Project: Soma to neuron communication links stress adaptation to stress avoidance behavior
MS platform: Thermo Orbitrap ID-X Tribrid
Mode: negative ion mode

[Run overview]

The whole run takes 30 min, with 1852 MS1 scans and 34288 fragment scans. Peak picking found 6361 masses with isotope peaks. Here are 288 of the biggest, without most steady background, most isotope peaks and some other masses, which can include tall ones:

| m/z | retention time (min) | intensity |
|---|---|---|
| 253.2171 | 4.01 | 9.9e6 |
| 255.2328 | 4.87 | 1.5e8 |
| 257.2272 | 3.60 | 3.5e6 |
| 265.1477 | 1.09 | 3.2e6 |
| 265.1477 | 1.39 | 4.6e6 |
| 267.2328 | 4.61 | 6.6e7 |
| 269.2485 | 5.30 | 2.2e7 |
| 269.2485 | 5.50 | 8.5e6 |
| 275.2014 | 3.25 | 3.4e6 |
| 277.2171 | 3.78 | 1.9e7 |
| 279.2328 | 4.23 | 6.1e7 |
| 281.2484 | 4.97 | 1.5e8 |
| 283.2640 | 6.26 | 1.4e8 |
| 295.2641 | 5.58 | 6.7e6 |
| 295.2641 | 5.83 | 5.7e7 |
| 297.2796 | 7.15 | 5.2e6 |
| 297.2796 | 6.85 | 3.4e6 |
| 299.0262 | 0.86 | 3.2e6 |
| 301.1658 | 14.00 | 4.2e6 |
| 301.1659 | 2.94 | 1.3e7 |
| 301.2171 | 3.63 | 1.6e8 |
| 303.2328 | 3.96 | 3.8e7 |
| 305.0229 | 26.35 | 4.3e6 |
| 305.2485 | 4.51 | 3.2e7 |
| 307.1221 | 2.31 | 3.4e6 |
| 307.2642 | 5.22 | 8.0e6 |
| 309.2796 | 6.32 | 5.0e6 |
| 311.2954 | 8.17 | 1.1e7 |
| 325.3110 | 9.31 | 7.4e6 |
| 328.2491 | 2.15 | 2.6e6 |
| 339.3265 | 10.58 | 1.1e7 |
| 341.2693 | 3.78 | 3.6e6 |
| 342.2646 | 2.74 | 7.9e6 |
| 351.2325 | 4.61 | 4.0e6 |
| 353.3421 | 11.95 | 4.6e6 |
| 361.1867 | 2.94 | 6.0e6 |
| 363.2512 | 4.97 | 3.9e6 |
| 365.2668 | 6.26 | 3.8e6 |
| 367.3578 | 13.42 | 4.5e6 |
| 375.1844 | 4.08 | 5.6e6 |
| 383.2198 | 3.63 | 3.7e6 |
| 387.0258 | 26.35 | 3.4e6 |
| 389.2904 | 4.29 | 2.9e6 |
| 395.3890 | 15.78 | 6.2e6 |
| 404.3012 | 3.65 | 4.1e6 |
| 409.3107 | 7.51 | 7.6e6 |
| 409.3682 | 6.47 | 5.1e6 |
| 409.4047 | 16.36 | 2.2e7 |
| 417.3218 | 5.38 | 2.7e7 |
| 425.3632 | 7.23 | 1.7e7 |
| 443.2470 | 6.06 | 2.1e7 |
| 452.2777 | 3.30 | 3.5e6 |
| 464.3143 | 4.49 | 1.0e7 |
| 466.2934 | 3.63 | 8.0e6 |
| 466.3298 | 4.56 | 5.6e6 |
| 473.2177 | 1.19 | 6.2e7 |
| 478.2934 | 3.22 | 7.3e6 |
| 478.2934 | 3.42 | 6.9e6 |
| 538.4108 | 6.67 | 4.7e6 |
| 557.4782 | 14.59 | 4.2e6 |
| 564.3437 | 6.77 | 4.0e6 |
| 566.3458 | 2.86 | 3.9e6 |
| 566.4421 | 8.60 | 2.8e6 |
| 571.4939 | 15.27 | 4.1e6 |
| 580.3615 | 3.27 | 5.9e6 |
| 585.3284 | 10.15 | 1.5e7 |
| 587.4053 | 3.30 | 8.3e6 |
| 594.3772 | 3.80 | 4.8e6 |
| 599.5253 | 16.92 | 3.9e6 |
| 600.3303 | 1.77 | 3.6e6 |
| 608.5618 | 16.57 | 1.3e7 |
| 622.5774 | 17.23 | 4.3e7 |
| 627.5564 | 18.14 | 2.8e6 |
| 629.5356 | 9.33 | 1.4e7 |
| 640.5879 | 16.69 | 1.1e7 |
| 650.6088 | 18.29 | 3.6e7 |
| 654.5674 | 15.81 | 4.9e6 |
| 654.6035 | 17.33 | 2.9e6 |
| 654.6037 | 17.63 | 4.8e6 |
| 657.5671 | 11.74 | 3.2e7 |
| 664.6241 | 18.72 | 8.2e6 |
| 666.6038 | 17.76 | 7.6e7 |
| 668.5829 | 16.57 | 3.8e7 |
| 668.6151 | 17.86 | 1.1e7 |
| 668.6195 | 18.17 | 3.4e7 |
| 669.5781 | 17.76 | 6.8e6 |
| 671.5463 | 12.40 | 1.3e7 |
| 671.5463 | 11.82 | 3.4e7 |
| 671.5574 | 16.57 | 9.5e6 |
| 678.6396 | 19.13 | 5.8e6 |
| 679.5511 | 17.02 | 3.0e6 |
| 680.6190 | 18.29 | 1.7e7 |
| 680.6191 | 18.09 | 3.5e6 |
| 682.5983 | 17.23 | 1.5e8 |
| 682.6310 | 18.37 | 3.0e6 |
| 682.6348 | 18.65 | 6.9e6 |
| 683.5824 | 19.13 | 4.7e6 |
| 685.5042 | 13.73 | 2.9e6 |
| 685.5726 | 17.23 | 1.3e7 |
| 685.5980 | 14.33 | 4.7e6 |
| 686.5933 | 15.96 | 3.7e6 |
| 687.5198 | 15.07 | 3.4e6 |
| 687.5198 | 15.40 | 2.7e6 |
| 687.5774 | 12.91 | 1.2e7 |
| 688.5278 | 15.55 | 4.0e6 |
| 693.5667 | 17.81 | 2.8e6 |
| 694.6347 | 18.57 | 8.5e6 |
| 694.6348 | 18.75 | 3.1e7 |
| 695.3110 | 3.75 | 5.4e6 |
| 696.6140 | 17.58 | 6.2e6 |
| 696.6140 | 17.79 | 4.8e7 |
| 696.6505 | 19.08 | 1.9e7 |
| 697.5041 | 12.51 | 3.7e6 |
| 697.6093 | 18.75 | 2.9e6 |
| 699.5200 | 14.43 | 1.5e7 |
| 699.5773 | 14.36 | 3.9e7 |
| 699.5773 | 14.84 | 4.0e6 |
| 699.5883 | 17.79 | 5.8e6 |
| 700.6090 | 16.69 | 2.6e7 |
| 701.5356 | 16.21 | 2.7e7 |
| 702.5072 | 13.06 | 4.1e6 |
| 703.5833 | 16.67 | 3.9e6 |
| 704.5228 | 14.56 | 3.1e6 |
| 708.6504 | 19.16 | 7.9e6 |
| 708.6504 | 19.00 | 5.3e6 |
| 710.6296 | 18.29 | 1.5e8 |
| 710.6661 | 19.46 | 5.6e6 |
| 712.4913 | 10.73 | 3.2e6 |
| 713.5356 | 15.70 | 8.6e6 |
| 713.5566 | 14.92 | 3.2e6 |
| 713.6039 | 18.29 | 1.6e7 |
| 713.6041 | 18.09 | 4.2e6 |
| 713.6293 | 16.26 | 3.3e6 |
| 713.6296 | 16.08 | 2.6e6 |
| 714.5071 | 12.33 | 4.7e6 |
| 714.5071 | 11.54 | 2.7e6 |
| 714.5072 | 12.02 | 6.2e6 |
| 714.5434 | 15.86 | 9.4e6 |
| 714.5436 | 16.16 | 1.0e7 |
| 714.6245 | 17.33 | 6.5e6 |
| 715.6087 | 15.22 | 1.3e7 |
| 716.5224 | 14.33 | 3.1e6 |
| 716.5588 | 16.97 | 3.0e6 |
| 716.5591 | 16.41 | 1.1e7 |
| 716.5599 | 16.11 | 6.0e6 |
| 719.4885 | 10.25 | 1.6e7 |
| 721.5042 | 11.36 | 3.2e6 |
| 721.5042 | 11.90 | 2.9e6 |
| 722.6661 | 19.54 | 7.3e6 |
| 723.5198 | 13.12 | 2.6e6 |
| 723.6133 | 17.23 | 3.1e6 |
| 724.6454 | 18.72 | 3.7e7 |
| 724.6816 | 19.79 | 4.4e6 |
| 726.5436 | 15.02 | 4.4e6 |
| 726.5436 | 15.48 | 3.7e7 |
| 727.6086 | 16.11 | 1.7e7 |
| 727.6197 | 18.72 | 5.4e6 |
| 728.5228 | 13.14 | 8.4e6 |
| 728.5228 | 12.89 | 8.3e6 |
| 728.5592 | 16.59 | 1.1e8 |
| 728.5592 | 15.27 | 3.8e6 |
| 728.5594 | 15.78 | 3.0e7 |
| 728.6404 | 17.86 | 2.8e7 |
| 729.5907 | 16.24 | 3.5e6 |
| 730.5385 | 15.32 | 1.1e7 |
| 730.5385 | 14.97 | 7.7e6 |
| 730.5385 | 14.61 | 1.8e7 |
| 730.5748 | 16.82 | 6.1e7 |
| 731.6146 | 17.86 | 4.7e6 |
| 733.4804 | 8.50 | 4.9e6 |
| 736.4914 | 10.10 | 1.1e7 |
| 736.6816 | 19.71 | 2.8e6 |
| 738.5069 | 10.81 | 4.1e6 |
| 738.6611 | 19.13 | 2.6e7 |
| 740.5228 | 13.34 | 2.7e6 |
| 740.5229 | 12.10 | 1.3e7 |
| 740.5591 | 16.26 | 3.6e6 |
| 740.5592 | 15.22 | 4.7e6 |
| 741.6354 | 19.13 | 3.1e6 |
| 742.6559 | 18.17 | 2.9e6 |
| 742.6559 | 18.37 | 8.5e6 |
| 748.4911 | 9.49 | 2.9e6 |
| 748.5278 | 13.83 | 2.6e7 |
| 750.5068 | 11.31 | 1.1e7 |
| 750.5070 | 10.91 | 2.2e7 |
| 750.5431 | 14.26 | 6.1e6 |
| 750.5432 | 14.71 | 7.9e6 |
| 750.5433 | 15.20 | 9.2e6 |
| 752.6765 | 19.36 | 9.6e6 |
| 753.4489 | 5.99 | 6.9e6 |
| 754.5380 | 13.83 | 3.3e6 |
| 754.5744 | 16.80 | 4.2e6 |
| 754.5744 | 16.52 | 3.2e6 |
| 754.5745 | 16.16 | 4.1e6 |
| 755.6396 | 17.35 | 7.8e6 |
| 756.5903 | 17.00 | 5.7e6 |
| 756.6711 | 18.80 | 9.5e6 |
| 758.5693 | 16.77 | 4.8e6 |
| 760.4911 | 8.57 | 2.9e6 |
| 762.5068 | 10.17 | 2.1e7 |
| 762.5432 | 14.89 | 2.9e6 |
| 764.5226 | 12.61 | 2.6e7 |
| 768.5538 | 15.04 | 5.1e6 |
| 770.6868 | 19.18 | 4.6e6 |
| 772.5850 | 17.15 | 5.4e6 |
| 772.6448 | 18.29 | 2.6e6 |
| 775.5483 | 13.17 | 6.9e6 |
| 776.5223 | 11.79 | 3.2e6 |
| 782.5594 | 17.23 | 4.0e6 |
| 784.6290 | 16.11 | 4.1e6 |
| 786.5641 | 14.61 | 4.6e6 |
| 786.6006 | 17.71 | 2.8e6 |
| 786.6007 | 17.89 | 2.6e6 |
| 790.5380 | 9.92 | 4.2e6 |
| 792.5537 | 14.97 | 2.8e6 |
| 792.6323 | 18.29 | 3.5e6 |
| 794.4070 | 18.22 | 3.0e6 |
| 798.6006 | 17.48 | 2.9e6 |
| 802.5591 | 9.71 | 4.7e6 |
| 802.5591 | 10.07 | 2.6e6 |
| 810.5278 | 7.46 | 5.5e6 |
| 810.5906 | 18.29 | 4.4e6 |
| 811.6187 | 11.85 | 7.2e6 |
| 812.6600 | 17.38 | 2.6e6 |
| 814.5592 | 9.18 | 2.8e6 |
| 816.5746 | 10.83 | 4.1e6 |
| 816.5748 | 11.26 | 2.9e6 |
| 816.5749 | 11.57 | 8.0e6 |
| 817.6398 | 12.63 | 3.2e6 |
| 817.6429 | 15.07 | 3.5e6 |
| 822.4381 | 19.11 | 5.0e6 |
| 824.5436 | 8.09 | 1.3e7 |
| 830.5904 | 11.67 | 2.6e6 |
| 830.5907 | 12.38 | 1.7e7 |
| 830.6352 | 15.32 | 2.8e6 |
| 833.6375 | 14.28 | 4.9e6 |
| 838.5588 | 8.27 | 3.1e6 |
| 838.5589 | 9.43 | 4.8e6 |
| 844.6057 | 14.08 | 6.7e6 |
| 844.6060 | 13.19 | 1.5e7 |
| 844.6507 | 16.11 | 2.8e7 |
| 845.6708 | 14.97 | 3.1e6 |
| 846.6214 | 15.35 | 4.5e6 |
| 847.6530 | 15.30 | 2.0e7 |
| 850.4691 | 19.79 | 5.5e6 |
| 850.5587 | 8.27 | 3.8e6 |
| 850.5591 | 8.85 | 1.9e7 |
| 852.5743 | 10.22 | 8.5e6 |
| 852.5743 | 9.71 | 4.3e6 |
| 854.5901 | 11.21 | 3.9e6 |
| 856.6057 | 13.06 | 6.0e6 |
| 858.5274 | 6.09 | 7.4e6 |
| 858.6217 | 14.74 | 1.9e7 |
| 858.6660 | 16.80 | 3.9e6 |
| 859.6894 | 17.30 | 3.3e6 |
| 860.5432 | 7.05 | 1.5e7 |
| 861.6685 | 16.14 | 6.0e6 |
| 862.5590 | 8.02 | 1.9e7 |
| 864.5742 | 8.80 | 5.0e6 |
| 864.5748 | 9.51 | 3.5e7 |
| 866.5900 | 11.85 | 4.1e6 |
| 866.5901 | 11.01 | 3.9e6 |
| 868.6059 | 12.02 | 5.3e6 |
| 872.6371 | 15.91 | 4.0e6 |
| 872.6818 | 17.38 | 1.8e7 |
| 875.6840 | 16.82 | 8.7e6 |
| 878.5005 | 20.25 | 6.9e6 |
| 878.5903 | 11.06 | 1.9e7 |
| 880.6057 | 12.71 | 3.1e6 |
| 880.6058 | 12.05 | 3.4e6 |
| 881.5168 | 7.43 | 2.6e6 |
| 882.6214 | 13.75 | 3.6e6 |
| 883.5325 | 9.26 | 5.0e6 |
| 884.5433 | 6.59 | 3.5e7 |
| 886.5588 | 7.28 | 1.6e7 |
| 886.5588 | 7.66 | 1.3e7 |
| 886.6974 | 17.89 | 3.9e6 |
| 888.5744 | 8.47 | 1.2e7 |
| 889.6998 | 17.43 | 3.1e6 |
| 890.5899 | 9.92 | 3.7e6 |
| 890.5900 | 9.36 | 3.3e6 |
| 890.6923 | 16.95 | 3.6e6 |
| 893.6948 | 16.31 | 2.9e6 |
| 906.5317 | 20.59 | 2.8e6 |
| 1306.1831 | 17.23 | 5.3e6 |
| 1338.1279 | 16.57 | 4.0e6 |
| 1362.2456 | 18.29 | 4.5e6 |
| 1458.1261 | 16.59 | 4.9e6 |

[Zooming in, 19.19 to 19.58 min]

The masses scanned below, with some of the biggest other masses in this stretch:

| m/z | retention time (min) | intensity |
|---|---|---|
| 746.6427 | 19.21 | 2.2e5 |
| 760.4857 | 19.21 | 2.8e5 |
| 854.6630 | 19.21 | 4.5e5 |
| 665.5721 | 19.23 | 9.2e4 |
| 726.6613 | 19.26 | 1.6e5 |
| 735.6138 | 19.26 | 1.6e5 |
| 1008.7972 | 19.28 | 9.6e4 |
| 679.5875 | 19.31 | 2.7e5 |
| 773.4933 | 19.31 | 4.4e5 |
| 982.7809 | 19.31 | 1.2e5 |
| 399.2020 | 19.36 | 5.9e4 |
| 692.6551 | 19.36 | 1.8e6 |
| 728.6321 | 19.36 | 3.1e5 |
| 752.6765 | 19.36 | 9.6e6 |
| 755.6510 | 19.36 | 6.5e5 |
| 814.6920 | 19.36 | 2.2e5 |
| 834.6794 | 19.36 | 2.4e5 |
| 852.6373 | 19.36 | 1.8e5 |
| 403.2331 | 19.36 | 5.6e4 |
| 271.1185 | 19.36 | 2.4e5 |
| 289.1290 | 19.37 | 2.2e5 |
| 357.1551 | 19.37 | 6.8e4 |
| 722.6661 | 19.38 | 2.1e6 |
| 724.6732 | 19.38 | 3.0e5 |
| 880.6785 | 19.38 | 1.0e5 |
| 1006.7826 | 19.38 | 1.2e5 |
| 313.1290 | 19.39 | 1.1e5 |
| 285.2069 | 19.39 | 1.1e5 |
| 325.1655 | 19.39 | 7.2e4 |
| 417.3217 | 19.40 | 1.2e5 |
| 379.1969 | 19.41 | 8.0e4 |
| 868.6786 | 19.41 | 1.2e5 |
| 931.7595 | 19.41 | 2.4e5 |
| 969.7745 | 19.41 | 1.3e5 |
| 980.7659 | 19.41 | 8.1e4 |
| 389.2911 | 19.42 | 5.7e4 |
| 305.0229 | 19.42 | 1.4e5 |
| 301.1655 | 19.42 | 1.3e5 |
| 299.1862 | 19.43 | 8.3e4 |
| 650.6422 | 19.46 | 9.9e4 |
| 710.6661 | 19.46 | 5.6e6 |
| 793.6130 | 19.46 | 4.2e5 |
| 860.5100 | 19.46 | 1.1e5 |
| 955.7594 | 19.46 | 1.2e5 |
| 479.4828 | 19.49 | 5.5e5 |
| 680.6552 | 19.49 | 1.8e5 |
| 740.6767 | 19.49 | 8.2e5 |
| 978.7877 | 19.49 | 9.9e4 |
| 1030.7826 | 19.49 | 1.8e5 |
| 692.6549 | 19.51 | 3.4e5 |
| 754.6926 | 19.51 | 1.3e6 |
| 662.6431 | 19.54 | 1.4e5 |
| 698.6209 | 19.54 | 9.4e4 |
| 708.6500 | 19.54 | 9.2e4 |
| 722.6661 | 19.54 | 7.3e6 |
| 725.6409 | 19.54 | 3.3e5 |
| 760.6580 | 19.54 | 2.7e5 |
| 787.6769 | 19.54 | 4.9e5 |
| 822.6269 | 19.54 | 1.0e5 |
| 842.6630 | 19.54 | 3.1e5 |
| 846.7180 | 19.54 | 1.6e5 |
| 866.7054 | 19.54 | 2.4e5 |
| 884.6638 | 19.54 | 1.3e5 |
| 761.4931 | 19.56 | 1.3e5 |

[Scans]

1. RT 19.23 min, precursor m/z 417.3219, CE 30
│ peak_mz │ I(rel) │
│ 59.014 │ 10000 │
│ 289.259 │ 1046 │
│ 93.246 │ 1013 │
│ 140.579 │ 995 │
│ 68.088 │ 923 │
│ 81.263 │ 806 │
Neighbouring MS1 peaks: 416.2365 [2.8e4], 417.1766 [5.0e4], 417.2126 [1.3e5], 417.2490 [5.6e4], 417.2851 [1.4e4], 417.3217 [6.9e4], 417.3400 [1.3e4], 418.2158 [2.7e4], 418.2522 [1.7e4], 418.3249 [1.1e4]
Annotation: Tentative composition C23H45O6-. (p = 0.72) The spectrum may be mixed.
Annotated peaks:
  59.014: C2H3O2-

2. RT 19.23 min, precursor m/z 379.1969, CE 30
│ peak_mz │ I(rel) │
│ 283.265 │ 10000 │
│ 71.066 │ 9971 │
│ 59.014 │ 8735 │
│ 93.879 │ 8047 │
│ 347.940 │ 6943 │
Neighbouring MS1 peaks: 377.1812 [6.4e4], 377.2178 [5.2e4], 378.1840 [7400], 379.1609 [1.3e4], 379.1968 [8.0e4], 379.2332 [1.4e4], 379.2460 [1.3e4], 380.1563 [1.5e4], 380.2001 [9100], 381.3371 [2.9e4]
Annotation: Tentative composition C17H31O9-. A better scan would help confirm this. Some main peaks are unassigned, so the spectrum may be mixed.

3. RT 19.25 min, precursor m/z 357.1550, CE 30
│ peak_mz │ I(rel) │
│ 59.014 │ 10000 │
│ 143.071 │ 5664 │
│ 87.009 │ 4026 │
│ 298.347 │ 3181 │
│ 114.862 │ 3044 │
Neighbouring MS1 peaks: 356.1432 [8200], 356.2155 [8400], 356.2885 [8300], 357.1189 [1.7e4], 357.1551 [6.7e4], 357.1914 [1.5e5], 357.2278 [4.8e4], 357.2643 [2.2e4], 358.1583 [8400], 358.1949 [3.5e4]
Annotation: Tentative composition C17H25O8-. (p = 0.64) The spectrum may be mixed.
Annotated peaks:
  143.071: C7H11O3-
  87.009: C3H3O3-
  59.014: C2H3O2-

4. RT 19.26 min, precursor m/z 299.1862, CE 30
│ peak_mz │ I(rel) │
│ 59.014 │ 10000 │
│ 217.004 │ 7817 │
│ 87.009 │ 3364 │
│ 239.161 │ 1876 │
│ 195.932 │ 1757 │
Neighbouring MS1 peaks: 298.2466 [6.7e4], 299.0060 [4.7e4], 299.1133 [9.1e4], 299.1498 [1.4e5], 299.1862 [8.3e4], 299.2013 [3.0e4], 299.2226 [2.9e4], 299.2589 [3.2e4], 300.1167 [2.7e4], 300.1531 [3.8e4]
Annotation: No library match. No formula scored well. The spectrum may be mixed.

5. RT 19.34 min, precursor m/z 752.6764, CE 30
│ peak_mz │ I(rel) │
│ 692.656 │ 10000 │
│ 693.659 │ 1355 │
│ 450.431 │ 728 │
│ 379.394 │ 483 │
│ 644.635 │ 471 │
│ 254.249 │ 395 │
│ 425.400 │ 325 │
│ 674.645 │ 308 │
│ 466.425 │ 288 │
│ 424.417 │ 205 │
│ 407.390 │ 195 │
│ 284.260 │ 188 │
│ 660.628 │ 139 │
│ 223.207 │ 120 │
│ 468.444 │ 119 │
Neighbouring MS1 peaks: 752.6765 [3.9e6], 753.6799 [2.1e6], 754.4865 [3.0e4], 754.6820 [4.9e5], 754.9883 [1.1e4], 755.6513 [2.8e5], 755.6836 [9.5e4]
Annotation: Likely formula C44H87NO4 ([M+CH3COO]-, ion C46H90NO6-). (p = 0.99). Likely class: Sphingolipids.
Annotated peaks:
  692.656: C44H86NO4-
  644.635: C43H82NO2-
  450.431: C29H56NO2-
  379.394: C26H51O-

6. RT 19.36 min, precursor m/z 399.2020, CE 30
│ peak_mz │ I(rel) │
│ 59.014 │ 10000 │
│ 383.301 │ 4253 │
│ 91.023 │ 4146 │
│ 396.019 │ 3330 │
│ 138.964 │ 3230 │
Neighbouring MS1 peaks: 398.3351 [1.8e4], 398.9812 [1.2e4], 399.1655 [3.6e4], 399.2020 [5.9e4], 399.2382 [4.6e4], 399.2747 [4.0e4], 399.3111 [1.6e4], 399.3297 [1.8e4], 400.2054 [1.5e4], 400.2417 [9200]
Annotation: Tentative composition C20H31O8-. Some main peaks are unassigned, so the spectrum may be mixed. The spectrum may be mixed.

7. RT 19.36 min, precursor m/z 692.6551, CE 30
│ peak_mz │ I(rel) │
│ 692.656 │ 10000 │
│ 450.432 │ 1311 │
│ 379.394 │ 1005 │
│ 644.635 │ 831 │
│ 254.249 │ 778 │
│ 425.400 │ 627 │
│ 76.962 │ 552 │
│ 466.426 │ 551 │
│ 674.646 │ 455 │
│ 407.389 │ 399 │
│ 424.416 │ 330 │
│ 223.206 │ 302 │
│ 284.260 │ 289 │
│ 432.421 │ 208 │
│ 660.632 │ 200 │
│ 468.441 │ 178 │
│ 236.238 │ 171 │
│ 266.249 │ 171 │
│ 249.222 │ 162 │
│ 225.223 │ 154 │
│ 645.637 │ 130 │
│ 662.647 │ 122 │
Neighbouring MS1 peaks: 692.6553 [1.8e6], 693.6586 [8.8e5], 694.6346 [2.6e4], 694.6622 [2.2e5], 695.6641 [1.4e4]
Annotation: Elutes with scan 5, and together they fit one molecule, C44H87NO4, as [M+CH3COO]- there and [M-H]- here. That would make the ion C44H86NO4-.
Annotated peaks:
  692.656: precursor
  674.646: C44H84NO3-
  662.647: C43H84NO3-
  660.632: C43H82NO3-
  644.635: C43H82NO2-
  468.441: C29H58NO3-
  466.426: C29H56NO3-
  450.432: C29H56NO2-
  432.421: C29H54NO-
  425.400: C27H53O3-
  424.416: C27H54NO2-
  407.389: C27H51O2-
  379.394: C26H51O-
  284.260: C17H34NO2-
  266.249: C17H32NO-
  254.249: C16H32NO-
  249.222: C17H29O-
  236.238: C16H30N-
  225.223: C15H29O-
  223.206: C15H27O-

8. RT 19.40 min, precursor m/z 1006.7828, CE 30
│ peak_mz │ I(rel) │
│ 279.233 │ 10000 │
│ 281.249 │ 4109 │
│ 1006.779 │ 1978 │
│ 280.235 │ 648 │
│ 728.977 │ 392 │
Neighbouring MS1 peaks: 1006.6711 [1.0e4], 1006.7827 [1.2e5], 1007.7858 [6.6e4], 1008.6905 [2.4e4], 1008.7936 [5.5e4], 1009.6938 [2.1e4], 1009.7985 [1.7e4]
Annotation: Composition C59H109NO9P-; not identified further. (p = 0.98). Likely class: Glycerophospholipids.
Annotated peaks:
  1006.779: precursor
  281.249: C18H33O2-
  279.233: C18H31O2-

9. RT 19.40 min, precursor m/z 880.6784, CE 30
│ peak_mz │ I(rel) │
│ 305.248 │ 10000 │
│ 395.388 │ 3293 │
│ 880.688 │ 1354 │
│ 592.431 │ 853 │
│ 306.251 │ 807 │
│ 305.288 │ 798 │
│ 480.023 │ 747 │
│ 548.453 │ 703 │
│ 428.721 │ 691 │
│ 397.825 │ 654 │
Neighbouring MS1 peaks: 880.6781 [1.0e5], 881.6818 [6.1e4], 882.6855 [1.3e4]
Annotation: Tentative composition C51H95NO8P-. (p = 0.70).
Annotated peaks:
  880.688: precursor
  305.248: C20H33O2-

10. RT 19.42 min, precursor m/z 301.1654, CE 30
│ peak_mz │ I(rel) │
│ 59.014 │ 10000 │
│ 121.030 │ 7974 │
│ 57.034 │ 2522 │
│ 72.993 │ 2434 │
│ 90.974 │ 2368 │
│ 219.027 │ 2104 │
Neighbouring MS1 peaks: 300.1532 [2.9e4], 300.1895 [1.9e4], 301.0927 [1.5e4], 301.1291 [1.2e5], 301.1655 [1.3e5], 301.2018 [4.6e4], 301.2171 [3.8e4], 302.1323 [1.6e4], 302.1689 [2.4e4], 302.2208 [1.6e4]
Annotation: Composition C15H25O6-; not identified further. (p = 0.96).
Annotated peaks:
  121.030: C7H5O2-
  72.993: C2HO3-
  59.014: C2H3O2-
  57.034: C3H5O-

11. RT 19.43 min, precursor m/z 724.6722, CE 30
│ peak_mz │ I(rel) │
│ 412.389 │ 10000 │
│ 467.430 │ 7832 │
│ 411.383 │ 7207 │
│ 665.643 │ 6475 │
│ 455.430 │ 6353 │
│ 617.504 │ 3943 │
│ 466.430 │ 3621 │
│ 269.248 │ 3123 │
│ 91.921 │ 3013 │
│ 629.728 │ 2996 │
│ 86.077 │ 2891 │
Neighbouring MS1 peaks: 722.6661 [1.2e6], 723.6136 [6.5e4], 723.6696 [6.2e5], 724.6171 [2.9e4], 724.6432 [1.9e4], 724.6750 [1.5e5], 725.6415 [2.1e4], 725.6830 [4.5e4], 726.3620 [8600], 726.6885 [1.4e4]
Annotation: Tentative composition C45H88NO5-. The selected precursor is its M+2 isotope peak.

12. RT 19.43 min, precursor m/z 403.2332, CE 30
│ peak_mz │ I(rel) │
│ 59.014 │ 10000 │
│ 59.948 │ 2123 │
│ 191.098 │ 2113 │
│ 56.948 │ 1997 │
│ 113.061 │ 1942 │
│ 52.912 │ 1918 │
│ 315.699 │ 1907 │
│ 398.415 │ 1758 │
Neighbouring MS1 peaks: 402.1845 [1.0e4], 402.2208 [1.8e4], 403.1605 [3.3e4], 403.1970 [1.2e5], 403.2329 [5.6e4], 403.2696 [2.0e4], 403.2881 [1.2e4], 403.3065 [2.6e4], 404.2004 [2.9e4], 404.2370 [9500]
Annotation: Tentative composition C20H35O8-. (p = 0.77) The spectrum may be mixed.
Annotated peaks:
  113.061: C6H9O2-
  59.014: C2H3O2-

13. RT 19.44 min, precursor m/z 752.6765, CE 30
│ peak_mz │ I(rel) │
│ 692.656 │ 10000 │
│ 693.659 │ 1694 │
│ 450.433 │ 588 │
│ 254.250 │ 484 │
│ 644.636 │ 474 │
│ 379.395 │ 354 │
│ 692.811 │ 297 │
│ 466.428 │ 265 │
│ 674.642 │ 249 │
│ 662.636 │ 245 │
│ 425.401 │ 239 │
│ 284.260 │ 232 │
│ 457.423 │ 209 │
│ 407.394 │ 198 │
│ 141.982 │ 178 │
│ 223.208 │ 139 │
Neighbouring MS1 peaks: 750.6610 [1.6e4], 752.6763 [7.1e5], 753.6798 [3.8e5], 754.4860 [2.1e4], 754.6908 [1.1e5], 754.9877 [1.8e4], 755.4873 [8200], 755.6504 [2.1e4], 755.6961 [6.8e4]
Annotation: Likely formula C44H87NO4 ([M+CH3COO]-, ion C46H90NO6-). (p = 0.99). Likely class: Sphingolipids.
Annotated peaks:
  692.656: C44H86NO4-
  644.636: C43H82NO2-
  450.433: C29H56NO2-
  254.250: C16H32NO-

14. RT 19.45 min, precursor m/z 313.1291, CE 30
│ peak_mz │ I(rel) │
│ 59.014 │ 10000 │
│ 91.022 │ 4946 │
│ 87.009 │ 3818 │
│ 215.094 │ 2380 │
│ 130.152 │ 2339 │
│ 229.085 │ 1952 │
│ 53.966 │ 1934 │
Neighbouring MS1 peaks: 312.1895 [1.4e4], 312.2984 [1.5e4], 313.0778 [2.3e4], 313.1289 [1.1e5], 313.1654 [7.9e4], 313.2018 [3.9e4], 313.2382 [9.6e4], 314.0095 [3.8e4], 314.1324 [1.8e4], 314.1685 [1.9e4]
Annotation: Composition C15H21O7-; not identified further. Another ion of the same compound would help confirm this. (p = 0.94).
Annotated peaks:
  87.009: C3H3O3-
  59.014: C2H3O2-

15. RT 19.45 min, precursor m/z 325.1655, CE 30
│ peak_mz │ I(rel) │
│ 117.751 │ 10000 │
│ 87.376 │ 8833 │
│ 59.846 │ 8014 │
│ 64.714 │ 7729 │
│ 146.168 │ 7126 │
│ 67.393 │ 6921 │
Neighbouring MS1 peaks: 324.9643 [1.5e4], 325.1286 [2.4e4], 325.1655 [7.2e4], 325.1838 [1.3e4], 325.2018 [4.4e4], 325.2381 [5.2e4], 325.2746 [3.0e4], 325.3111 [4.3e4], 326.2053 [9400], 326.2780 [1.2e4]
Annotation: Tentative composition C17H25O6-. A better scan would help confirm this. Some main peaks are unassigned, so the spectrum may be mixed. The spectrum may be mixed.

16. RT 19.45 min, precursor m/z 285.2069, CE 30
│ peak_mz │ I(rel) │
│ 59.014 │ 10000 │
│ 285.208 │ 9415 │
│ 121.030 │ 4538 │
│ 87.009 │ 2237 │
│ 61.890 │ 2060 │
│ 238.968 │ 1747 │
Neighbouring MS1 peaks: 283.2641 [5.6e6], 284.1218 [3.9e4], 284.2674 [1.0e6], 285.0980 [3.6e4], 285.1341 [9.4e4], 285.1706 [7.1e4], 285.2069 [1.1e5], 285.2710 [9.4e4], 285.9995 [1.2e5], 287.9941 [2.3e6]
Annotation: Composition C16H29O4-; not identified further. (p = 0.94).
Annotated peaks:
  285.208: precursor
  121.030: C7H5O2-
  87.009: C3H3O3-
  59.014: C2H3O2-

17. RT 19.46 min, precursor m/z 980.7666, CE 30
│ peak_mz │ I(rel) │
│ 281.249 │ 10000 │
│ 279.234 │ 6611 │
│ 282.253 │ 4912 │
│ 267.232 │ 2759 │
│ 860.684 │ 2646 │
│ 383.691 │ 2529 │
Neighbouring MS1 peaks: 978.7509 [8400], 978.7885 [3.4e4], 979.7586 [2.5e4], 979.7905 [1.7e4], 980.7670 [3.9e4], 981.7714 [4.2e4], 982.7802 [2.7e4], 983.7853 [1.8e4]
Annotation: Tentative composition C57H107NO9P-. A better scan would help confirm this.

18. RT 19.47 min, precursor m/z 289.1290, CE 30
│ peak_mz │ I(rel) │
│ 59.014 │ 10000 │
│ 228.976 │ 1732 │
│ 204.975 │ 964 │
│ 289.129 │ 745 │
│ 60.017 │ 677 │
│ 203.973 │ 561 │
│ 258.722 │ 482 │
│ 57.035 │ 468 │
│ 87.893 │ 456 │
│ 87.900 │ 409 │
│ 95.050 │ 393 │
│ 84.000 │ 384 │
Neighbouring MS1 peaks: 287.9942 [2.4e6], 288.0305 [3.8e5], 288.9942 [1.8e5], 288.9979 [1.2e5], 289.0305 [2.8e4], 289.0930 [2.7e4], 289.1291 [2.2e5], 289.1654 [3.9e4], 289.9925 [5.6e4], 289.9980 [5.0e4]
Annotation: Composition C13H21O7-; not identified further. Another ion of the same compound would help confirm this. (p = 0.93).
Annotated peaks:
  289.129: precursor
  59.014: C2H3O2-
  57.035: C3H5O-

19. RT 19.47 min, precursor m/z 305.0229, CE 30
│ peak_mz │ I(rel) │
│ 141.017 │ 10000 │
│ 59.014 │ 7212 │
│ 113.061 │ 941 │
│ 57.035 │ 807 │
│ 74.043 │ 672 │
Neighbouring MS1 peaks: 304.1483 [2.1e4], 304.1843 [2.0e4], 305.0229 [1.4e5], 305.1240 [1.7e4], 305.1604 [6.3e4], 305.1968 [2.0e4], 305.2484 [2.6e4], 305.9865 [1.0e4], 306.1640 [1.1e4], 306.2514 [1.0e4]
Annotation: Likely salt cluster ion: C8H12O8Na3-. (p = 0.97)

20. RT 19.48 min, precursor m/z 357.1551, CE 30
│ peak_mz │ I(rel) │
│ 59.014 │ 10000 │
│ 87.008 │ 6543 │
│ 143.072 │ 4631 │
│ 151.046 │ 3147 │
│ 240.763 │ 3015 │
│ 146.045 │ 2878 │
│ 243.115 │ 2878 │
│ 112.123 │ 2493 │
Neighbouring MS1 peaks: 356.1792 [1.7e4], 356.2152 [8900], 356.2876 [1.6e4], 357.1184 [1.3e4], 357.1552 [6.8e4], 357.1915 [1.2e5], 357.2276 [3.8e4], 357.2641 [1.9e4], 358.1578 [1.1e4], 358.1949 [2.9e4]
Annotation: Composition C17H25O8-; not identified further. A better scan would help confirm this. (p = 0.95) The spectrum may be mixed.
Annotated peaks:
  143.072: C7H11O3-
  87.008: C3H3O3-
  59.014: C2H3O2-

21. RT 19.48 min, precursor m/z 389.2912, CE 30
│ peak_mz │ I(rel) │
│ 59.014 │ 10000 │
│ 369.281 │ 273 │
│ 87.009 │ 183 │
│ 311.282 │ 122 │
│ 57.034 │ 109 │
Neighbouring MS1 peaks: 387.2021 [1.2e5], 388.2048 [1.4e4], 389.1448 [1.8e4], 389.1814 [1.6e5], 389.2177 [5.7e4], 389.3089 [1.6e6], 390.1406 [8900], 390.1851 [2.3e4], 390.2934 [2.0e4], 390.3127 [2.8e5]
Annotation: Composition C21H41O6-; not identified further. A better scan would help confirm this. (p = 0.94) The spectrum may be mixed.
Annotated peaks:
  59.014: C2H3O2-

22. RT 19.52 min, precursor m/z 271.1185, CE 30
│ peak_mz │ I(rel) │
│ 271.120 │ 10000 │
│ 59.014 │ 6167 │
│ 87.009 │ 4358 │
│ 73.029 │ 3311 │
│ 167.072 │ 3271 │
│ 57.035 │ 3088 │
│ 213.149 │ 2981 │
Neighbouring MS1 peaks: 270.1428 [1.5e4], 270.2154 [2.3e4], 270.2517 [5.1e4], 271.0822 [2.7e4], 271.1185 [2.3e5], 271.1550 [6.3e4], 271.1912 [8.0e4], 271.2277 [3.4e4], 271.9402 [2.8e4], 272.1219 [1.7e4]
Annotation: Tentative composition C13H19O6-. (p = 0.68).
Annotated peaks:
  271.120: precursor
  167.072: C9H11O3-
  87.009: C3H3O3-
  73.029: C3H5O2-
  59.014: C2H3O2-
  57.035: C3H5O-

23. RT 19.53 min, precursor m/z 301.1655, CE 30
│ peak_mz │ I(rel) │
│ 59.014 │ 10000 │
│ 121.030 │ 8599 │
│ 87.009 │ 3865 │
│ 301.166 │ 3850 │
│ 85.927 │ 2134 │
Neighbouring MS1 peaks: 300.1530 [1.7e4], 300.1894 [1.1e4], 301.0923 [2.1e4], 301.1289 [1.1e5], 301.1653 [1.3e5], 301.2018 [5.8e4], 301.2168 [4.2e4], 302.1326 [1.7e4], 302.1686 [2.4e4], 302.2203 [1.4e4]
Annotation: Composition C15H25O6-; not identified further. (p = 0.97).
Annotated peaks:
  301.166: precursor
  121.030: C7H5O2-
  87.009: C3H3O3-
  59.014: C2H3O2-

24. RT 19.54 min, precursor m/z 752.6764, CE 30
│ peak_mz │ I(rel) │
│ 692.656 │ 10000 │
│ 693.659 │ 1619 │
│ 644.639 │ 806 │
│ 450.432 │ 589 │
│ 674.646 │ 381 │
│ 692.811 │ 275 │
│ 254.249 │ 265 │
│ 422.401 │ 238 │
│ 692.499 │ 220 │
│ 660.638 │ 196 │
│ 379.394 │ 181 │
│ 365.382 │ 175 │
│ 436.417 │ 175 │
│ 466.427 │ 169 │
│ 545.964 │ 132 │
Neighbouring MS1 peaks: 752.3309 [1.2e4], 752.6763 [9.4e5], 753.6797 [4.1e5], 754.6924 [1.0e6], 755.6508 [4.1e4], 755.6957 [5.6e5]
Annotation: Likely formula C44H87NO4 ([M+CH3COO]-, ion C46H90NO6-). (p = 0.99). Likely class: Sphingolipids.
Annotated peaks:
  692.656: C44H86NO4-
  450.432: C29H56NO2-

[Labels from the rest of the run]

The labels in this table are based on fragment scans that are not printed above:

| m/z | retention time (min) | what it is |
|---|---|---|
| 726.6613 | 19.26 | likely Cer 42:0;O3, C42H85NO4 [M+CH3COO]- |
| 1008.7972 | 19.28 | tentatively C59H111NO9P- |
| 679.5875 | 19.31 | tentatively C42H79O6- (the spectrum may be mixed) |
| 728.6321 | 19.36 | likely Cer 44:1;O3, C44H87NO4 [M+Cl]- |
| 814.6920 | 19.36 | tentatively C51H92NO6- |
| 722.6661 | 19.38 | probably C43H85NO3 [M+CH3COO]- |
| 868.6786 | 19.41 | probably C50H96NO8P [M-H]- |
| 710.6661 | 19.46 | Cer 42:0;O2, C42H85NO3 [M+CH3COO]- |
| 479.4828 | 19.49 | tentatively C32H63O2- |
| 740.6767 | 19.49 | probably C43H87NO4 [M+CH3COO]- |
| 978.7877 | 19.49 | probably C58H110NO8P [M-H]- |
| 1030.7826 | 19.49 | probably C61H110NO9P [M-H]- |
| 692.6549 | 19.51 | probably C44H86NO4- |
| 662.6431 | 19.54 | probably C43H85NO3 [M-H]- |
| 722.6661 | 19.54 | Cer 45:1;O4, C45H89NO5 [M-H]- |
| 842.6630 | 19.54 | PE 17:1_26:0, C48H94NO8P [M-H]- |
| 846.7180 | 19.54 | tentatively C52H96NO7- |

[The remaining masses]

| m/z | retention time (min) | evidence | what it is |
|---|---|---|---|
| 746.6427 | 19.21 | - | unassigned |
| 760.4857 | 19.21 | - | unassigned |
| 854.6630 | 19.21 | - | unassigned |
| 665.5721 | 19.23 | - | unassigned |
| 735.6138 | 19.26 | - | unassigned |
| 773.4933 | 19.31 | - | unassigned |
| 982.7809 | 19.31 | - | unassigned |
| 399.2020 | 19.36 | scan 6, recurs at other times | tentatively C20H31O8- (the spectrum may be mixed) (perhaps background, or a peak's tail) |
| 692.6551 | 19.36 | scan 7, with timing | probably [M-H]- of the molecule that gives 728.6321 (likely Cer 44:1;O3) |
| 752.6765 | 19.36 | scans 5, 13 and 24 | probably C44H87NO4 [M+CH3COO]- |
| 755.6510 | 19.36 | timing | probably [M+NO3]- of the molecule that gives 728.6321 (likely Cer 44:1;O3) |
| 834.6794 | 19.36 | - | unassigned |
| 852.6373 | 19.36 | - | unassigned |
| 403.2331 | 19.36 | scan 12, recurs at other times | tentatively C20H35O8- (the spectrum may be mixed) (perhaps background, or a peak's tail) |
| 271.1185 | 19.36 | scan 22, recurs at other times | tentatively C13H19O6- (perhaps background, or a peak's tail) |
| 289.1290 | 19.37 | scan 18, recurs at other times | probably C13H21O7- (perhaps background, or a peak's tail) |
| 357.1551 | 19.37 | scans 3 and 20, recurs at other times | tentatively C17H25O8- (the spectrum may be mixed) (perhaps background, or a peak's tail) |
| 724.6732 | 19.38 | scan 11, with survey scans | probably an isotope peak of 722.6661 |
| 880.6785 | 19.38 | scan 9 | tentatively C51H95NO8P- |
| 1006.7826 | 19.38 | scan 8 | C59H109NO9P- |
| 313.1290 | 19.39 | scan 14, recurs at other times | probably C15H21O7- (perhaps background, or a peak's tail) |
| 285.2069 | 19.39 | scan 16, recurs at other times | C16H29O4- (perhaps background, or a peak's tail) |
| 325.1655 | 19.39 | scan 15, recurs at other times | tentatively C17H25O6- (the spectrum may be mixed) (perhaps background, or a peak's tail) |
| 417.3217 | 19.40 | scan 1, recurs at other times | tentatively C23H45O6- (the spectrum may be mixed) (perhaps background, or a peak's tail) |
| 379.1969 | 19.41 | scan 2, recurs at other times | tentatively C17H31O9- (the spectrum may be mixed) (perhaps background, or a peak's tail) |
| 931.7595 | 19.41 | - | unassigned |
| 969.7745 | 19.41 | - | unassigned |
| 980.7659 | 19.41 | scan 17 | tentatively C57H107NO9P- |
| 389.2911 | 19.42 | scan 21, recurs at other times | probably C21H41O6- (the spectrum may be mixed) (perhaps background, or a peak's tail) |
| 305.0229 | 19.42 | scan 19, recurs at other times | probably a salt cluster ion (perhaps background, or a peak's tail) |
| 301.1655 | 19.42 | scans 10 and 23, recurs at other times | C15H25O6- (perhaps background, or a peak's tail) |
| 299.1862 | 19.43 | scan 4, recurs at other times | unassigned (perhaps background, or a peak's tail) |
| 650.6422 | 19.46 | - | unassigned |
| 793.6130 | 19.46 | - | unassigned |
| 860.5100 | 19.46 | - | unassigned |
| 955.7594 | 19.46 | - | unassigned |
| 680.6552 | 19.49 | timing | probably [M-H]- of the molecule that gives 740.6767 (C43H87NO4) |
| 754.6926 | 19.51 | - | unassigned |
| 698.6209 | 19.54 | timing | probably [M+Cl]- of the molecule that gives 662.6431 (C43H85NO3) |
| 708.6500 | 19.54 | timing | probably [M+HCOO]- of the molecule that gives 662.6431 (C43H85NO3) |
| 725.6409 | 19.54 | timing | probably [M+NO3]- of the molecule that gives 662.6431 (C43H85NO3) |
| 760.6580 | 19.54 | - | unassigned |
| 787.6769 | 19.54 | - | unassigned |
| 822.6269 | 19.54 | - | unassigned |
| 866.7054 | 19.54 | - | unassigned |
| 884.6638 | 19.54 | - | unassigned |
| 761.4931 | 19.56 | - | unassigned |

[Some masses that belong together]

- At 19.36 min, 3 masses probably come from one molecule, likely Cer 44:1;O3 (C44H87NO4): 728.6321 [M+Cl]-, 692.6551 [M-H]- and 755.6510 [M+NO3]-.
- At 19.49 min, 2 masses probably come from one molecule, C43H87NO4: 740.6767 [M+CH3COO]- and 680.6552 [M-H]-.
- At 19.54 min, 4 masses probably come from one molecule, C43H85NO3: 662.6431 [M-H]-, 708.6500 [M+HCOO]-, 698.6209 [M+Cl]- and 725.6409 [M+NO3]-.